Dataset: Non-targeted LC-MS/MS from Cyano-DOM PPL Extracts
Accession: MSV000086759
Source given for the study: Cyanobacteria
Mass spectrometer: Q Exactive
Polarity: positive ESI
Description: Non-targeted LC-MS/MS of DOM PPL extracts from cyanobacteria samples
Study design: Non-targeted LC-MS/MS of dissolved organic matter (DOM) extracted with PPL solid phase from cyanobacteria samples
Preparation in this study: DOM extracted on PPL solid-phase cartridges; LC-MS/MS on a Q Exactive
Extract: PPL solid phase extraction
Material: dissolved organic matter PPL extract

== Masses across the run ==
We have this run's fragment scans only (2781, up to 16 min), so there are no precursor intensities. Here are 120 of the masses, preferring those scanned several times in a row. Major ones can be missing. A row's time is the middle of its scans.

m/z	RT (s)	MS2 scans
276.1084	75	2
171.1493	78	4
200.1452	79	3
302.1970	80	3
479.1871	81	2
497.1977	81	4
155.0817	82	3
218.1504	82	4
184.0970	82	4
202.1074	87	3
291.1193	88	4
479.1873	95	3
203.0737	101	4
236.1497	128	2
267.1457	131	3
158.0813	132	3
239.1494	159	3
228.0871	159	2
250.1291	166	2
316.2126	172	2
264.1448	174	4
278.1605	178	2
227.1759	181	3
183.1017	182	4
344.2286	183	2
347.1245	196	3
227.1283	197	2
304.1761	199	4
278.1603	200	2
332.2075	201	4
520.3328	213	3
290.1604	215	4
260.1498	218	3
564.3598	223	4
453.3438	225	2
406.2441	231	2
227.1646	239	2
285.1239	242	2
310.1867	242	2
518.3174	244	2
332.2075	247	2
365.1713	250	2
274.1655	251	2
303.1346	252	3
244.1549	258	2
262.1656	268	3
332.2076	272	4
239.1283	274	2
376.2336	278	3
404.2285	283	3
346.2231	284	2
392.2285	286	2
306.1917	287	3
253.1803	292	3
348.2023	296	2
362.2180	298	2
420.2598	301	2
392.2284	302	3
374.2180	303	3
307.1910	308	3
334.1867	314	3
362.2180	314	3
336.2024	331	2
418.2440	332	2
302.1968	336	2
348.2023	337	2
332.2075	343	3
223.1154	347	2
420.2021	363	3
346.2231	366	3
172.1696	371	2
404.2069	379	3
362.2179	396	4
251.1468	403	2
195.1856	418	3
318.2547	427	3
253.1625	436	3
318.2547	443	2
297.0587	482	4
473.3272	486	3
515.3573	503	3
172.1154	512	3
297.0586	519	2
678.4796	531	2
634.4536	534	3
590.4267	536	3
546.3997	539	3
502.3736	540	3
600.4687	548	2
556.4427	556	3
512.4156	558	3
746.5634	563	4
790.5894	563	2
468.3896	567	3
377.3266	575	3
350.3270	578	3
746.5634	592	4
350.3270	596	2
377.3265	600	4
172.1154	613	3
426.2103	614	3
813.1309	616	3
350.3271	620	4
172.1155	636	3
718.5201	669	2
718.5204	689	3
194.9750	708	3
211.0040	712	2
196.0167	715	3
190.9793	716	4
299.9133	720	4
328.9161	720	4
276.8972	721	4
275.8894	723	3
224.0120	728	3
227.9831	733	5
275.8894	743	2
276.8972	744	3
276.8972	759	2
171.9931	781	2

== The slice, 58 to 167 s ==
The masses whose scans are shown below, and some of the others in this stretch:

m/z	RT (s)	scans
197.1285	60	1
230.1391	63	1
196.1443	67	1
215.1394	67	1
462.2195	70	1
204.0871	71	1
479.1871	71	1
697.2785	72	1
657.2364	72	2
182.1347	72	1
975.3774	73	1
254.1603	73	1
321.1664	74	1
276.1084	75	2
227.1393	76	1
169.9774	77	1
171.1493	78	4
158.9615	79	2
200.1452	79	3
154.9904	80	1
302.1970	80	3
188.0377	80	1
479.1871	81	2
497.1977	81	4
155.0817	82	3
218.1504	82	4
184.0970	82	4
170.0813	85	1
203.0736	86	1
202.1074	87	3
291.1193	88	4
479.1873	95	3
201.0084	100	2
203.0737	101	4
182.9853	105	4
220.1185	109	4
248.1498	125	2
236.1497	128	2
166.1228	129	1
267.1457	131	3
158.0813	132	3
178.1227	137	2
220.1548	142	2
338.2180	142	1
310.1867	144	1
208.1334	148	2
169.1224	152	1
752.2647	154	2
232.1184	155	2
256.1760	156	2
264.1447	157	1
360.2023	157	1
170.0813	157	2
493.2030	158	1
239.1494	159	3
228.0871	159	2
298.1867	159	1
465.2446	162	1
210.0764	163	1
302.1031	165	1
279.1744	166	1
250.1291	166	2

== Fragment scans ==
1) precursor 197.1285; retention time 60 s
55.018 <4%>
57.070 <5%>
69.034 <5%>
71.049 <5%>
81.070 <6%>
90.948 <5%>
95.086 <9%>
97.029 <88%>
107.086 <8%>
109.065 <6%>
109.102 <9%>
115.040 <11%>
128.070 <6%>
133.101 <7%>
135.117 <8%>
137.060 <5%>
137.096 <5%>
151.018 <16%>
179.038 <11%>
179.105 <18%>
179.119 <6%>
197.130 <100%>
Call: Ion formula C10H17N2O2+; adduct and structure open. Another ion of the same compound would help confirm this.
Peaks:
55.018 C3H3O+
57.070 C4H9+
69.034 C4H5O+
71.049 C4H7O+
81.070 C6H9+
95.086 C7H11+
97.029 C5H5O2+
107.086 C8H11+ loss of C2H6N2O2
109.065 C7H9O+ loss of C3H8N2O
109.102 C8H13+ loss of C2H4N2O2
128.070 C6H10NO2+ loss of C4H7N
137.060 C8H9O2+ loss of C2H8N2
137.096 C9H13O+ loss of CH4N2O
179.119 C10H15N2O+ loss of H2O
197.130 precursor

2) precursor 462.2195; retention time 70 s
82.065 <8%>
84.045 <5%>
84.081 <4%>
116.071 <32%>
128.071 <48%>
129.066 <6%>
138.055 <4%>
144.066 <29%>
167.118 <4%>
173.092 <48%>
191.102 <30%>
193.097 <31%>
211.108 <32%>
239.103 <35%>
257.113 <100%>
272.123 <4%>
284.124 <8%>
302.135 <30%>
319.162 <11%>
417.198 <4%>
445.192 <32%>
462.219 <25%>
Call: Tentative composition C18H32N5O9+.
Peaks:
82.065 C5H8N+
84.045 C4H6NO+
84.081 C5H10N+
116.071 C5H10NO2+
128.071 C6H10NO2+
129.066 C5H9N2O2+
138.055 C7H8NO2+
144.066 C6H10NO3+
167.118 C9H15N2O+
173.092 C7H13N2O3+
191.102 C7H15N2O4+
193.097 C10H13N2O2+
211.108 C10H15N2O3+
239.103 C11H15N2O4+
257.113 C11H17N2O5+
272.123 C11H18N3O5+
284.124 C12H18N3O5+
302.135 C12H20N3O6+
319.162 C12H23N4O6+
417.198 C17H29N4O8+ loss of CH3NO
445.192 C18H29N4O9+ loss of NH3
462.219 precursor
Candidates for C18H31N5O9 [M+H]+, with the chance of each:
CC(O)C(=O)NC(C)C(=O)NC(CCC(=O)NC(CCCC(N)C(=O)O)C(=O)O)C(N)=O (in silico), p=11%
something else, p=89%

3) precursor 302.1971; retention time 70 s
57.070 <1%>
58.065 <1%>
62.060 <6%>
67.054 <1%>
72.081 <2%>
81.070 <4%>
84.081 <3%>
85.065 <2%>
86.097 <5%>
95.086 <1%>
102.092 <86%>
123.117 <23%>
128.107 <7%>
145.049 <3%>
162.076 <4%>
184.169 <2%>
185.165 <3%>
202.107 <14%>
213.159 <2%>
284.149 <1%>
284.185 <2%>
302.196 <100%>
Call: Tentatively CC1(C)CC(OC(=O)CCC(=O)O)CC(C)(C)N1CCO or a related isomer (C15H27NO5, [M+H]+).
Peaks:
62.060 C2H8NO+
81.070 C6H9+
86.097 C5H12N+
102.092 C5H12NO+
123.117 C9H15+
128.107 C7H14NO+
162.076 C6H12NO4+
202.107 C9H16NO4+
302.196 precursor
Candidates for C15H27NO5 [M+H]+, with the chance of each:
CC1(C)CC(OC(=O)CCC(=O)O)CC(C)(C)N1CCO, p=37%
CC1(C)CC(O)CC(C)(C)N1CCOC(=O)CCC(=O)O, p=5%
CCON1C(C)(C)CC(OC(=O)CCC(=O)O)CC1(C)C, p=4%
CC(O)N1C(C)(C)CC(OC(=O)CCC(=O)O)CC1(C)C, p=3%
something else, p=51%

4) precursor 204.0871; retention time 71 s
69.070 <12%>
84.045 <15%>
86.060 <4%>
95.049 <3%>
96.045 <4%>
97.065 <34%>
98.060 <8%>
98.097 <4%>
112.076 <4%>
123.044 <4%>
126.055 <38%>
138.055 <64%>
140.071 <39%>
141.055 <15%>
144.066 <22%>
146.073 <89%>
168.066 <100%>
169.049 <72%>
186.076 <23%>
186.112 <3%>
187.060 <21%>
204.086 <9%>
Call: Ion C8H14NO5+, likely [M+H]+ of C8H13NO5; structure open.
Peaks:
69.070 C5H9+
84.045 C4H6NO+
96.045 C5H6NO+
97.065 C6H9O+
98.060 C5H8NO+
112.076 C6H10NO+ loss of C2H4O4
126.055 C6H8NO2+ loss of C2H6O3
138.055 C7H8NO2+
140.071 C7H10NO2+ loss of CH2O2 + H2O
141.055 C7H9O3+ loss of CH5NO2
144.066 C6H10NO3+ loss of C2H4O2
168.066 C8H10NO3+ loss of 2 H2O
169.049 C8H9O4+ loss of H2O + NH3
186.076 C8H12NO4+ loss of H2O
187.060 C8H11O5+ loss of NH3
204.086 precursor

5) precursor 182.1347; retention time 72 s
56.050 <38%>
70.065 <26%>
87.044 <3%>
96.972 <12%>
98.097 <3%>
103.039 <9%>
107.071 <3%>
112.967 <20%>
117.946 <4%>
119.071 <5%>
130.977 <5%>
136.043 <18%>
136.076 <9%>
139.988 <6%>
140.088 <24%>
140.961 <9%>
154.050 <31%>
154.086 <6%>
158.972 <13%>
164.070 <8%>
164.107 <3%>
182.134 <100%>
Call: Precursor loses C3H6 to 140.088. Formula: undetermined. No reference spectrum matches.

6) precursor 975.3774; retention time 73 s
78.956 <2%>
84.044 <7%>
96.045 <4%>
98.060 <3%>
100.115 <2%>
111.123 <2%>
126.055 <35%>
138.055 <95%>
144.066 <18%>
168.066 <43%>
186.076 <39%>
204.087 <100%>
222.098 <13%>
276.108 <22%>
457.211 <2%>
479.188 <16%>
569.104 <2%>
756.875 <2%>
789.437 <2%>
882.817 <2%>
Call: Tentatively CC(=O)NC1C(O)OC(CO)C(OC2OC(CO)C(OC3OC(CO)C(OC4OC(CO)C(O)C(OC(C)C(=O)O)C4NC(C)=O)C(O)C3NC(C)=O)C(OC(C)C(=O)O)C2NC(C)=O)C1O or a related isomer (C38H62N4O25, [M+H]+).
Peaks:
84.044 C4H6NO+
126.055 C6H8NO2+
138.055 C7H8NO2+
144.066 C6H10NO3+
168.066 C8H10NO3+
186.076 C8H12NO4+
204.087 C8H14NO5+
222.098 C8H16NO6+
276.108 C11H18NO7+
Candidates for C38H62N4O25 [M+H]+, with the chance of each:
CC(=O)NC1C(O)OC(CO)C(OC2OC(CO)C(OC3OC(CO)C(OC4OC(CO)C(O)C(OC(C)C(=O)O)C4NC(C)=O)C(O)C3NC(C)=O)C(OC(C)C(=O)O)C2NC(C)=O)C1O, p=16%
opyranose, CC(=O)NC1C(OC2C(CO)OC(OC3C(CO)OC(OC4C(CO)OC(O)C(NC(C)=O)C4OC(C)C(=O)O)C(NC(C)=O)C3O)C(NC(C)=O)C2OC(C)C(=O)O)OC(CO)C(O)C1O, p=16%
CC(=O)NC1C(O)OC(CO)C(OC2OC(CO)C(OC3OC(CO)C(OC4OC(CO)C(O)C(OC(=O)C(C)O)C4NC(C)=O)C(O)C3NC(C)=O)C(OC(=O)C(C)O)C2NC(C)=O)C1O, p=9%
something else, p=59%

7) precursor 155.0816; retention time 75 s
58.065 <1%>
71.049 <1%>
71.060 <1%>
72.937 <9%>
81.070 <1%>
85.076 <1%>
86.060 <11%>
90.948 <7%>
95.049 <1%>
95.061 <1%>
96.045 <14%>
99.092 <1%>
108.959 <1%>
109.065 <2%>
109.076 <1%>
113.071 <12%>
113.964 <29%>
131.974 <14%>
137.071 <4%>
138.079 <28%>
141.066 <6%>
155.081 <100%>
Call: Ion C7H11N2O2+, likely [M+H]+ of C7H10N2O2; structure open.
Peaks:
71.049 C4H7O+ loss of C3H4N2O
71.060 C3H7N2+ loss of C4H4O2
86.060 C4H8NO+ loss of C3H3NO
96.045 C5H6NO+ loss of C2H5NO
113.071 C5H9N2O+ loss of C2H2O
137.071 C7H9N2O+ loss of H2O
138.079 C7H10N2O+•
141.066 C6H9N2O2+ loss of CH2
155.081 precursor

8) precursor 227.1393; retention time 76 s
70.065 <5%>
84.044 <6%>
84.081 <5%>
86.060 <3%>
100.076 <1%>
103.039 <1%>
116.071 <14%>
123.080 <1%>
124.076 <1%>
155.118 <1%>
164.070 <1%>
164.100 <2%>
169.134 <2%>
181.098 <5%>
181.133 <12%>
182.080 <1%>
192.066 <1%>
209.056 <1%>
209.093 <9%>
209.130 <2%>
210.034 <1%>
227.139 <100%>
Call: Ion C11H19N2O3+, likely [M+H]+ of C11H18N2O3; structure open.
Peaks:
70.065 C4H8N+
84.044 C4H6NO+
84.081 C5H10N+
86.060 C4H8NO+
100.076 C5H10NO+
103.039 C4H7O3+
116.071 C5H10NO2+
123.080 C8H11O+
124.076 C7H10NO+
155.118 C8H15N2O+ loss of C3H4O2
164.070 C9H10NO2+
169.134 C9H17N2O+ loss of C2H2O2
181.098 C9H13N2O2+ loss of C2H6O
181.133 C10H17N2O+ loss of CH2O2
182.080 C9H12NO3+ loss of C2H7N
209.130 C11H17N2O2+ loss of H2O
227.139 precursor
Candidates for C11H18N2O3 [M+H]+, with the chance of each:
1-(piperidine-2-carbonyl)pyrrolidine-2-carboxylic acid, O=C(O)C1CCCN1C(=O)C1CCCCN1, p=12%
something else, p=88%

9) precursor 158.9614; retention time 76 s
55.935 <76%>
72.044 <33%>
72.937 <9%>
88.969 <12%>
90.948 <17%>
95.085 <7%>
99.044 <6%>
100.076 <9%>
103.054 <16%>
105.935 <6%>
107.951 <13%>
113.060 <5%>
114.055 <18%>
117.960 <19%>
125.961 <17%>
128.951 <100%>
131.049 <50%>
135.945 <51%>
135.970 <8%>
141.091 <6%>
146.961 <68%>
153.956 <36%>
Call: Likely salt cluster ion.

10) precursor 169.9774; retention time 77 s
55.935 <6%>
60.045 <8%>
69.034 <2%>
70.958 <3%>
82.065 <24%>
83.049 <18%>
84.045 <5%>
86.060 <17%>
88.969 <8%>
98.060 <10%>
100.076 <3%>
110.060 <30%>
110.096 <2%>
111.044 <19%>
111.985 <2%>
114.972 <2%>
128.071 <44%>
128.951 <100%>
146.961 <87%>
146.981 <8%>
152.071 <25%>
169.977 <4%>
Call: Reads as iron adduct ion (FeC4H6N2O2+).

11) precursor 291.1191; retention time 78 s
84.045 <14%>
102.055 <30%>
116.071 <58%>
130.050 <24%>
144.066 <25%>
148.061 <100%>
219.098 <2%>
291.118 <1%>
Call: Tentatively CC(O)C(=O)NC(C)C(=O)NC(CCC(=O)O)C(=O)O or a related isomer (C11H18N2O7, [M+H]+). Class: Carboxylic acids and derivatives.
Peaks:
84.045 C4H6NO+
102.055 C4H8NO2+
116.071 C5H10NO2+
130.050 C5H8NO3+
144.066 C6H10NO3+
148.061 C5H10NO4+
291.118 precursor

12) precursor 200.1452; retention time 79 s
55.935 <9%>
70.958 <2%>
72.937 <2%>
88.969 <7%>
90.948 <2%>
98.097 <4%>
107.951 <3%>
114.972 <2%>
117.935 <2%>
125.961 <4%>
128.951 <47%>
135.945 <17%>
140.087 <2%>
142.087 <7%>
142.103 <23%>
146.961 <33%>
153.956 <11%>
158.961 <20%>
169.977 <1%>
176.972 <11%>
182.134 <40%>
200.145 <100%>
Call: Precursor loses H2O to 182.134. Low-mass fragments fit 98.097 C6H12N+. Formula: undetermined. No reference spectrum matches.

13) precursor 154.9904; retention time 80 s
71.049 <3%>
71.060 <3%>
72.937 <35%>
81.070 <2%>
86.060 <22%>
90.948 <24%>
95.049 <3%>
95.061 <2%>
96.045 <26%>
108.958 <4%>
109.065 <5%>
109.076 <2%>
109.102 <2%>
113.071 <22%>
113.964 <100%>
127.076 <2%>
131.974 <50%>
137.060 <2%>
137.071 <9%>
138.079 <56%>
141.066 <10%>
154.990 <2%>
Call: Reads as iron adduct ion (FeC4H7N2O+).

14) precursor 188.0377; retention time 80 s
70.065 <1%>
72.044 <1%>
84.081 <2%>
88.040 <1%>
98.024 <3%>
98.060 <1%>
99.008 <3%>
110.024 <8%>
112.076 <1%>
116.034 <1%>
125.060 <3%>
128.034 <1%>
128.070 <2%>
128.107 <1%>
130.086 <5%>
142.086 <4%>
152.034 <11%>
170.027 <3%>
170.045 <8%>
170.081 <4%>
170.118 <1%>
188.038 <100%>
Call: Tentative composition C7H10NO3S+.
Peaks:
70.065 C4H8N+
72.044 C3H6NO+
84.081 C5H10N+
88.040 C3H6NO2+ loss of C4H4OS
98.024 C4H4NO2+ loss of C3H6OS
98.060 C5H8NO+ loss of C2H2O2S
99.008 C4H3O3+ loss of C3H7NS
110.024 C5H4NO2+ loss of C2H6OS
112.076 C6H10NO+ loss of CO2S
116.034 C4H6NO3+ loss of C3H4S
125.060 C7H9O2+ loss of HNOS
128.034 C5H6NO3+ loss of C2H4S
128.070 C6H10NO2+ loss of COS
152.034 C7H6NO3+
170.027 C7H8NO2S+ loss of H2O
188.038 precursor

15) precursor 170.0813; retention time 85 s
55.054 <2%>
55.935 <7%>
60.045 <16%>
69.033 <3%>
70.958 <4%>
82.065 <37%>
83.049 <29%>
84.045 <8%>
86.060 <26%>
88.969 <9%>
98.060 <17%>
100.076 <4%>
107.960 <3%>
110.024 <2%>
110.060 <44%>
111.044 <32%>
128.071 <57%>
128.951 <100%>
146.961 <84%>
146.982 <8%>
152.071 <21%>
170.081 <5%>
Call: Ion formula C8H12NO3+; adduct and structure open.
Peaks:
60.045 C2H6NO+
82.065 C5H8N+ loss of C3H4O3
83.049 C5H7O+ loss of C3H5NO2
84.045 C4H6NO+ loss of C4H6O2
86.060 C4H8NO+ loss of C4H4O2
98.060 C5H8NO+ loss of C3H4O2
110.060 C6H8NO+ loss of C2H4O2
111.044 C6H7O2+ loss of C2H5NO
128.071 C6H10NO2+ loss of C2H2O
152.071 C8H10NO2+ loss of H2O
170.081 precursor

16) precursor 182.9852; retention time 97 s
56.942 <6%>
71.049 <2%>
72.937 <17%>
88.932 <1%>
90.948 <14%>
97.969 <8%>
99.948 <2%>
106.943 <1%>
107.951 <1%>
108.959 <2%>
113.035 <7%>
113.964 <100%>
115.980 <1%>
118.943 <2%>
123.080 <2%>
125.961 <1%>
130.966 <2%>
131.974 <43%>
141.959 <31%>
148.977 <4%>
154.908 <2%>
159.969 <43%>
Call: Likely inorganic or metal-containing ion.

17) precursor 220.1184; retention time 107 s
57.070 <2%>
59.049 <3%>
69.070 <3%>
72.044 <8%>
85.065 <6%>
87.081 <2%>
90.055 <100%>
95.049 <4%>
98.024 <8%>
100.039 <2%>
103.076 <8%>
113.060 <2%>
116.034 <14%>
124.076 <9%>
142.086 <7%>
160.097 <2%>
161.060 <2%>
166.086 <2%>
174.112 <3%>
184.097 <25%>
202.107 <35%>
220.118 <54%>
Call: Level 2: pantothenic acid | C9H17NO5 | [M+H]+ | OC(=O)CCNC(=O)C(O)C(C)(C)CO.
Peaks:
57.070 C4H9+
59.049 C3H7O+
69.070 C5H9+
72.044 C3H6NO+
85.065 C5H9O+
87.081 C5H11O+
90.055 C3H8NO2+
95.049 C6H7O+
98.024 C4H4NO2+
100.039 C4H6NO2+
103.076 C5H11O2+ from *C(O)C(C)(C)CO
113.060 C6H9O2+
116.034 C4H6NO3+ from *C(=O)NCCC(=O)O
124.076 C7H10NO+
142.086 C7H12NO2+ loss of C2H6O3
160.097 C7H14NO3+ from *CNC(=O)C(O)C(C)(C)CO
166.086 C9H12NO2+ loss of 3 H2O
174.112 C8H16NO3+ loss of CH2O2
184.097 C9H14NO3+ loss of 2 H2O
202.107 C9H16NO4+ loss of H2O
220.118 precursor

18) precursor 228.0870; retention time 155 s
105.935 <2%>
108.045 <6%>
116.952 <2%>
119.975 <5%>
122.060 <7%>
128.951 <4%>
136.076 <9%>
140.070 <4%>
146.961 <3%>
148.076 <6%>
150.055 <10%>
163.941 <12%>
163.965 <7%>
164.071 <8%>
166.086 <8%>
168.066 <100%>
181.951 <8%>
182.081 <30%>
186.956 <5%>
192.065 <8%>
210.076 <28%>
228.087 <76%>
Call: Ion C10H14NO5+, likely [M+H]+ of C10H13NO5; structure open.
Peaks:
108.045 C6H6NO+
122.060 C7H8NO+
136.076 C8H10NO+ loss of C2H4O4
148.076 C9H10NO+ loss of CH4O4
150.055 C8H8NO2+ loss of C2H6O3
164.071 C9H10NO2+ loss of CH2O2 + H2O
166.086 C9H12NO2+ loss of CH2O3
168.066 C8H10NO3+ loss of C2H4O2
182.081 C9H12NO3+ loss of CH2O2
192.065 C10H10NO3+ loss of 2 H2O
210.076 C10H12NO4+ loss of H2O
228.087 precursor
Candidates for C10H13NO5 [M+H]+, with the chance of each:
O=C(O)CCc1c[nH]c(CO)c1CC(=O)O, p=7%
2-[(3-oxocyclohexen-1-yl)amino]butanedioic acid, O=C(O)CC(NC1=CC(=O)CCC1)C(=O)O, p=4%
something else, p=89%

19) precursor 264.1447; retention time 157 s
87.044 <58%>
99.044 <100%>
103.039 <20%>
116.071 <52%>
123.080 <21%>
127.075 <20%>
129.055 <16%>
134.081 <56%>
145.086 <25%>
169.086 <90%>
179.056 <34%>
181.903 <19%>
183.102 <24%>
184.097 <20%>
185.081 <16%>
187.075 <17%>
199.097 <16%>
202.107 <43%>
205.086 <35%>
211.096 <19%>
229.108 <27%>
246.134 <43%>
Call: Ion formula C11H22NO6+; adduct and structure open.
Peaks:
87.044 C4H7O2+
99.044 C5H7O2+
103.039 C4H7O3+
116.071 C5H10NO2+
123.080 C8H11O+
127.075 C7H11O2+
129.055 C6H9O3+
134.081 C5H12NO3+
145.086 C7H13O3+
169.086 C9H13O3+
179.056 C6H11O6+ loss of C5H11N
183.102 C10H15O3+
184.097 C9H14NO3+
185.081 C9H13O4+
199.097 C10H15O4+
202.107 C9H16NO4+ loss of C2H6O2
211.096 C11H15O4+ loss of 2 H2O + NH3
229.108 C11H17O5+ loss of H2O + NH3
246.134 C11H20NO5+ loss of H2O

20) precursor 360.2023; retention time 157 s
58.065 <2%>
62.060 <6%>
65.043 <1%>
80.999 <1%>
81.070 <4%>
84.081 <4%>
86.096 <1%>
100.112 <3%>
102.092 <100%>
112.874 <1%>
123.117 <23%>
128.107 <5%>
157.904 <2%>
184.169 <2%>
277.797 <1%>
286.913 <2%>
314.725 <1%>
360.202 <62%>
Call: Ion C17H30NO7+, likely [M+H]+ of C17H29NO7; structure open.
Peaks:
62.060 C2H8NO+
81.070 C6H9+
84.081 C5H10N+
102.092 C5H12NO+
123.117 C9H15+
128.107 C7H14NO+
360.202 precursor
Candidates for C17H29NO7 [M+H]+, with the chance of each:
CC1(C)CC(OC(=O)CC(CC(=O)O)C(=O)O)CC(C)(C)N1CCO (in silico), p=13%
something else, p=87%

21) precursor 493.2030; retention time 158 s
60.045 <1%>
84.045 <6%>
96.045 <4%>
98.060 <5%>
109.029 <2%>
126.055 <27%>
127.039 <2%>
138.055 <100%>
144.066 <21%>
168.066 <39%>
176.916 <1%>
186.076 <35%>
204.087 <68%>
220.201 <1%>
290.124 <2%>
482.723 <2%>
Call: Ion formula C20H33N2O12+; adduct and structure open. Class: Organooxygen compounds.
Peaks:
84.045 C4H6NO+
98.060 C5H8NO+
126.055 C6H8NO2+
138.055 C7H8NO2+
144.066 C6H10NO3+
168.066 C8H10NO3+
186.076 C8H12NO4+
204.087 C8H14NO5+

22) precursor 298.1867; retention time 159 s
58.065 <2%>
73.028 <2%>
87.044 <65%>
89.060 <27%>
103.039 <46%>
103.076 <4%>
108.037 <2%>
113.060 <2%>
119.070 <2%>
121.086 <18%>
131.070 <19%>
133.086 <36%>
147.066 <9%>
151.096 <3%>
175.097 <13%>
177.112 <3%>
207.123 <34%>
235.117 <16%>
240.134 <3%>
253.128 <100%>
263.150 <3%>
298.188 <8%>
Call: Ion C12H28NO7+, likely [M+NH4]+ of C12H24O7; structure open. Class: Carboxylic acids and derivatives.
Peaks:
87.044 C4H7O2+
89.060 C4H9O2+
103.039 C4H7O3+
103.076 C5H11O2+
121.086 C5H13O3+
131.070 C6H11O3+
133.086 C6H13O3+
147.066 C6H11O4+
207.123 C9H19O5+ loss of C3H9NO2
235.117 C10H19O6+
253.128 C10H21O7+ loss of C2H7N
298.188 precursor
Candidates for C12H24O7 [M+NH4]+, with the chance of each:
CCOC(=O)COCCOCCOCCOCCO, p=48%
something else, p=52%

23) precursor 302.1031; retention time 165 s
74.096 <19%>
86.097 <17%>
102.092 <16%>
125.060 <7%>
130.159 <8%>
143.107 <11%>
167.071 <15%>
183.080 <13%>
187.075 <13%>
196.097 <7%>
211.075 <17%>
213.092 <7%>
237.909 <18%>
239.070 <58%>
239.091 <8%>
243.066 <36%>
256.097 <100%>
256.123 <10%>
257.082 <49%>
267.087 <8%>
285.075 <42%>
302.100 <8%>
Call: Ion formula C16H16NO5+; adduct and structure open.
Peaks:
125.060 C7H9O2+
167.071 C9H11O3+
183.080 C13H11O+
187.075 C12H11O2+
211.075 C14H11O2+ loss of C2H5NO3
213.092 C14H13O2+ loss of C2H3NO3
239.070 C15H11O3+ loss of CH5NO2
243.066 C14H11O4+ loss of C2H5NO
256.097 C15H14NO3+ loss of CH2O2
257.082 C15H13O4+ loss of CH3NO
285.075 C16H13O5+ loss of NH3
302.100 precursor

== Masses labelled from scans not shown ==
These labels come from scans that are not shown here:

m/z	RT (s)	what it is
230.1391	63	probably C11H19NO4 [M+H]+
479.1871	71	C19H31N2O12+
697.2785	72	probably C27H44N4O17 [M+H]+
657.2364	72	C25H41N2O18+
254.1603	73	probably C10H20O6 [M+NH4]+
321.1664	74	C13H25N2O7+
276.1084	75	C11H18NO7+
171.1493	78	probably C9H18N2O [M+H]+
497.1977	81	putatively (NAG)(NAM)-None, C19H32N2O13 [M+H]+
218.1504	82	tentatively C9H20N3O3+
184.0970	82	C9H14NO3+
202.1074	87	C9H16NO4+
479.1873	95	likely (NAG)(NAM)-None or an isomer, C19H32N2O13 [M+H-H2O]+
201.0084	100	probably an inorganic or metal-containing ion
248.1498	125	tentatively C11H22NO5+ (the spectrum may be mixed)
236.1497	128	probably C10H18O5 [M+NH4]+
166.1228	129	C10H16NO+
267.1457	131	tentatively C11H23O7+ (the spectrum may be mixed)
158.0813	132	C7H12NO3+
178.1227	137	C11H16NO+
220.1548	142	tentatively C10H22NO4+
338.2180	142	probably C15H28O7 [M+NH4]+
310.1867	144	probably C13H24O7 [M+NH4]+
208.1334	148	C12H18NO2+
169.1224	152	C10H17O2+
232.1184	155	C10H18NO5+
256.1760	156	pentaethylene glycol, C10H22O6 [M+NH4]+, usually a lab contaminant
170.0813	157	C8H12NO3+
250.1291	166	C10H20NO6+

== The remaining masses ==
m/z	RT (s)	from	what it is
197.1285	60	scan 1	probably C10H17N2O2+
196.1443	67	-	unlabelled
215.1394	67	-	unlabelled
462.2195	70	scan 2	tentatively C18H32N5O9+
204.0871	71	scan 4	probably C8H13NO5 [M+H]+
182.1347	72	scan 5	unlabelled
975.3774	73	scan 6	tentatively CC(=O)NC1C(O)OC(CO)C(OC2OC(CO)C(OC3OC(CO)C(OC4OC(CO)C(O)C(OC(C)C(=O)O)C4NC(C)=O)C(O)C3NC(C)=O)C(OC(C)C(=O)O)C2NC(C)=O)C1O or an isomer, C38H62N4O25 [M+H]+
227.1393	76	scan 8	probably C11H18N2O3 [M+H]+
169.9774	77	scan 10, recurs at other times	probably an iron adduct ion (perhaps background, or a peak's tail)
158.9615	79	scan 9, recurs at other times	probably a salt cluster ion (perhaps background, or a peak's tail)
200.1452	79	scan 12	unlabelled
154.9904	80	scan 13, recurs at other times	probably an iron adduct ion (perhaps background, or a peak's tail)
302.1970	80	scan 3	tentatively CC1(C)CC(OC(=O)CCC(=O)O)CC(C)(C)N1CCO or an isomer, C15H27NO5 [M+H]+, usually a lab contaminant
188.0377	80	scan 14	tentatively C7H10NO3S+
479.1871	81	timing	probably [M+H-H2O]+ of the molecule that gives 497.1977 (putatively (NAG)(NAM)-None)
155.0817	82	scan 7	probably C7H10N2O2 [M+H]+
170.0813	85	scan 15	C8H12NO3+
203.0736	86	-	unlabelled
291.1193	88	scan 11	tentatively CC(O)C(=O)NC(C)C(=O)NC(CCC(=O)O)C(=O)O or an isomer, C11H18N2O7 [M+H]+
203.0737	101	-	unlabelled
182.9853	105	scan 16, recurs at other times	probably an inorganic or metal-containing ion (perhaps background, or a peak's tail)
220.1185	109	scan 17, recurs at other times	putatively pantothenic acid, C9H17NO5 [M+H]+ (perhaps background, or a peak's tail)
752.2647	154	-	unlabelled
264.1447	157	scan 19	C11H22NO6+
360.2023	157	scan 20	probably C17H29NO7 [M+H]+
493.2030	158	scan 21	C20H33N2O12+
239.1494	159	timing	probably [M+H]+ of the molecule that gives 256.1760 (pentaethylene glycol), usually a lab contaminant
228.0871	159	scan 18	probably C10H13NO5 [M+H]+
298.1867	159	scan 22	probably C12H24O7 [M+NH4]+
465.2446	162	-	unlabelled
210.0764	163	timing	probably [M+H-H2O]+ of the molecule that gives 228.0871 (C10H13NO5)
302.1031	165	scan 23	C16H16NO5+
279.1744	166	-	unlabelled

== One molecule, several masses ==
- At 81 s, 2 masses probably come from one molecule, putatively (NAG)(NAM)-None (C19H32N2O13): 497.1977 [M+H]+ and 479.1871 [M+H-H2O]+.
- At 156 s, 2 masses probably come from one molecule, pentaethylene glycol (C10H22O6), usually a lab contaminant: 256.1760 [M+NH4]+ and 239.1494 [M+H]+.
- At 159 s, 2 masses probably come from one molecule, C10H13NO5: 228.0871 [M+H]+ and 210.0764 [M+H-H2O]+.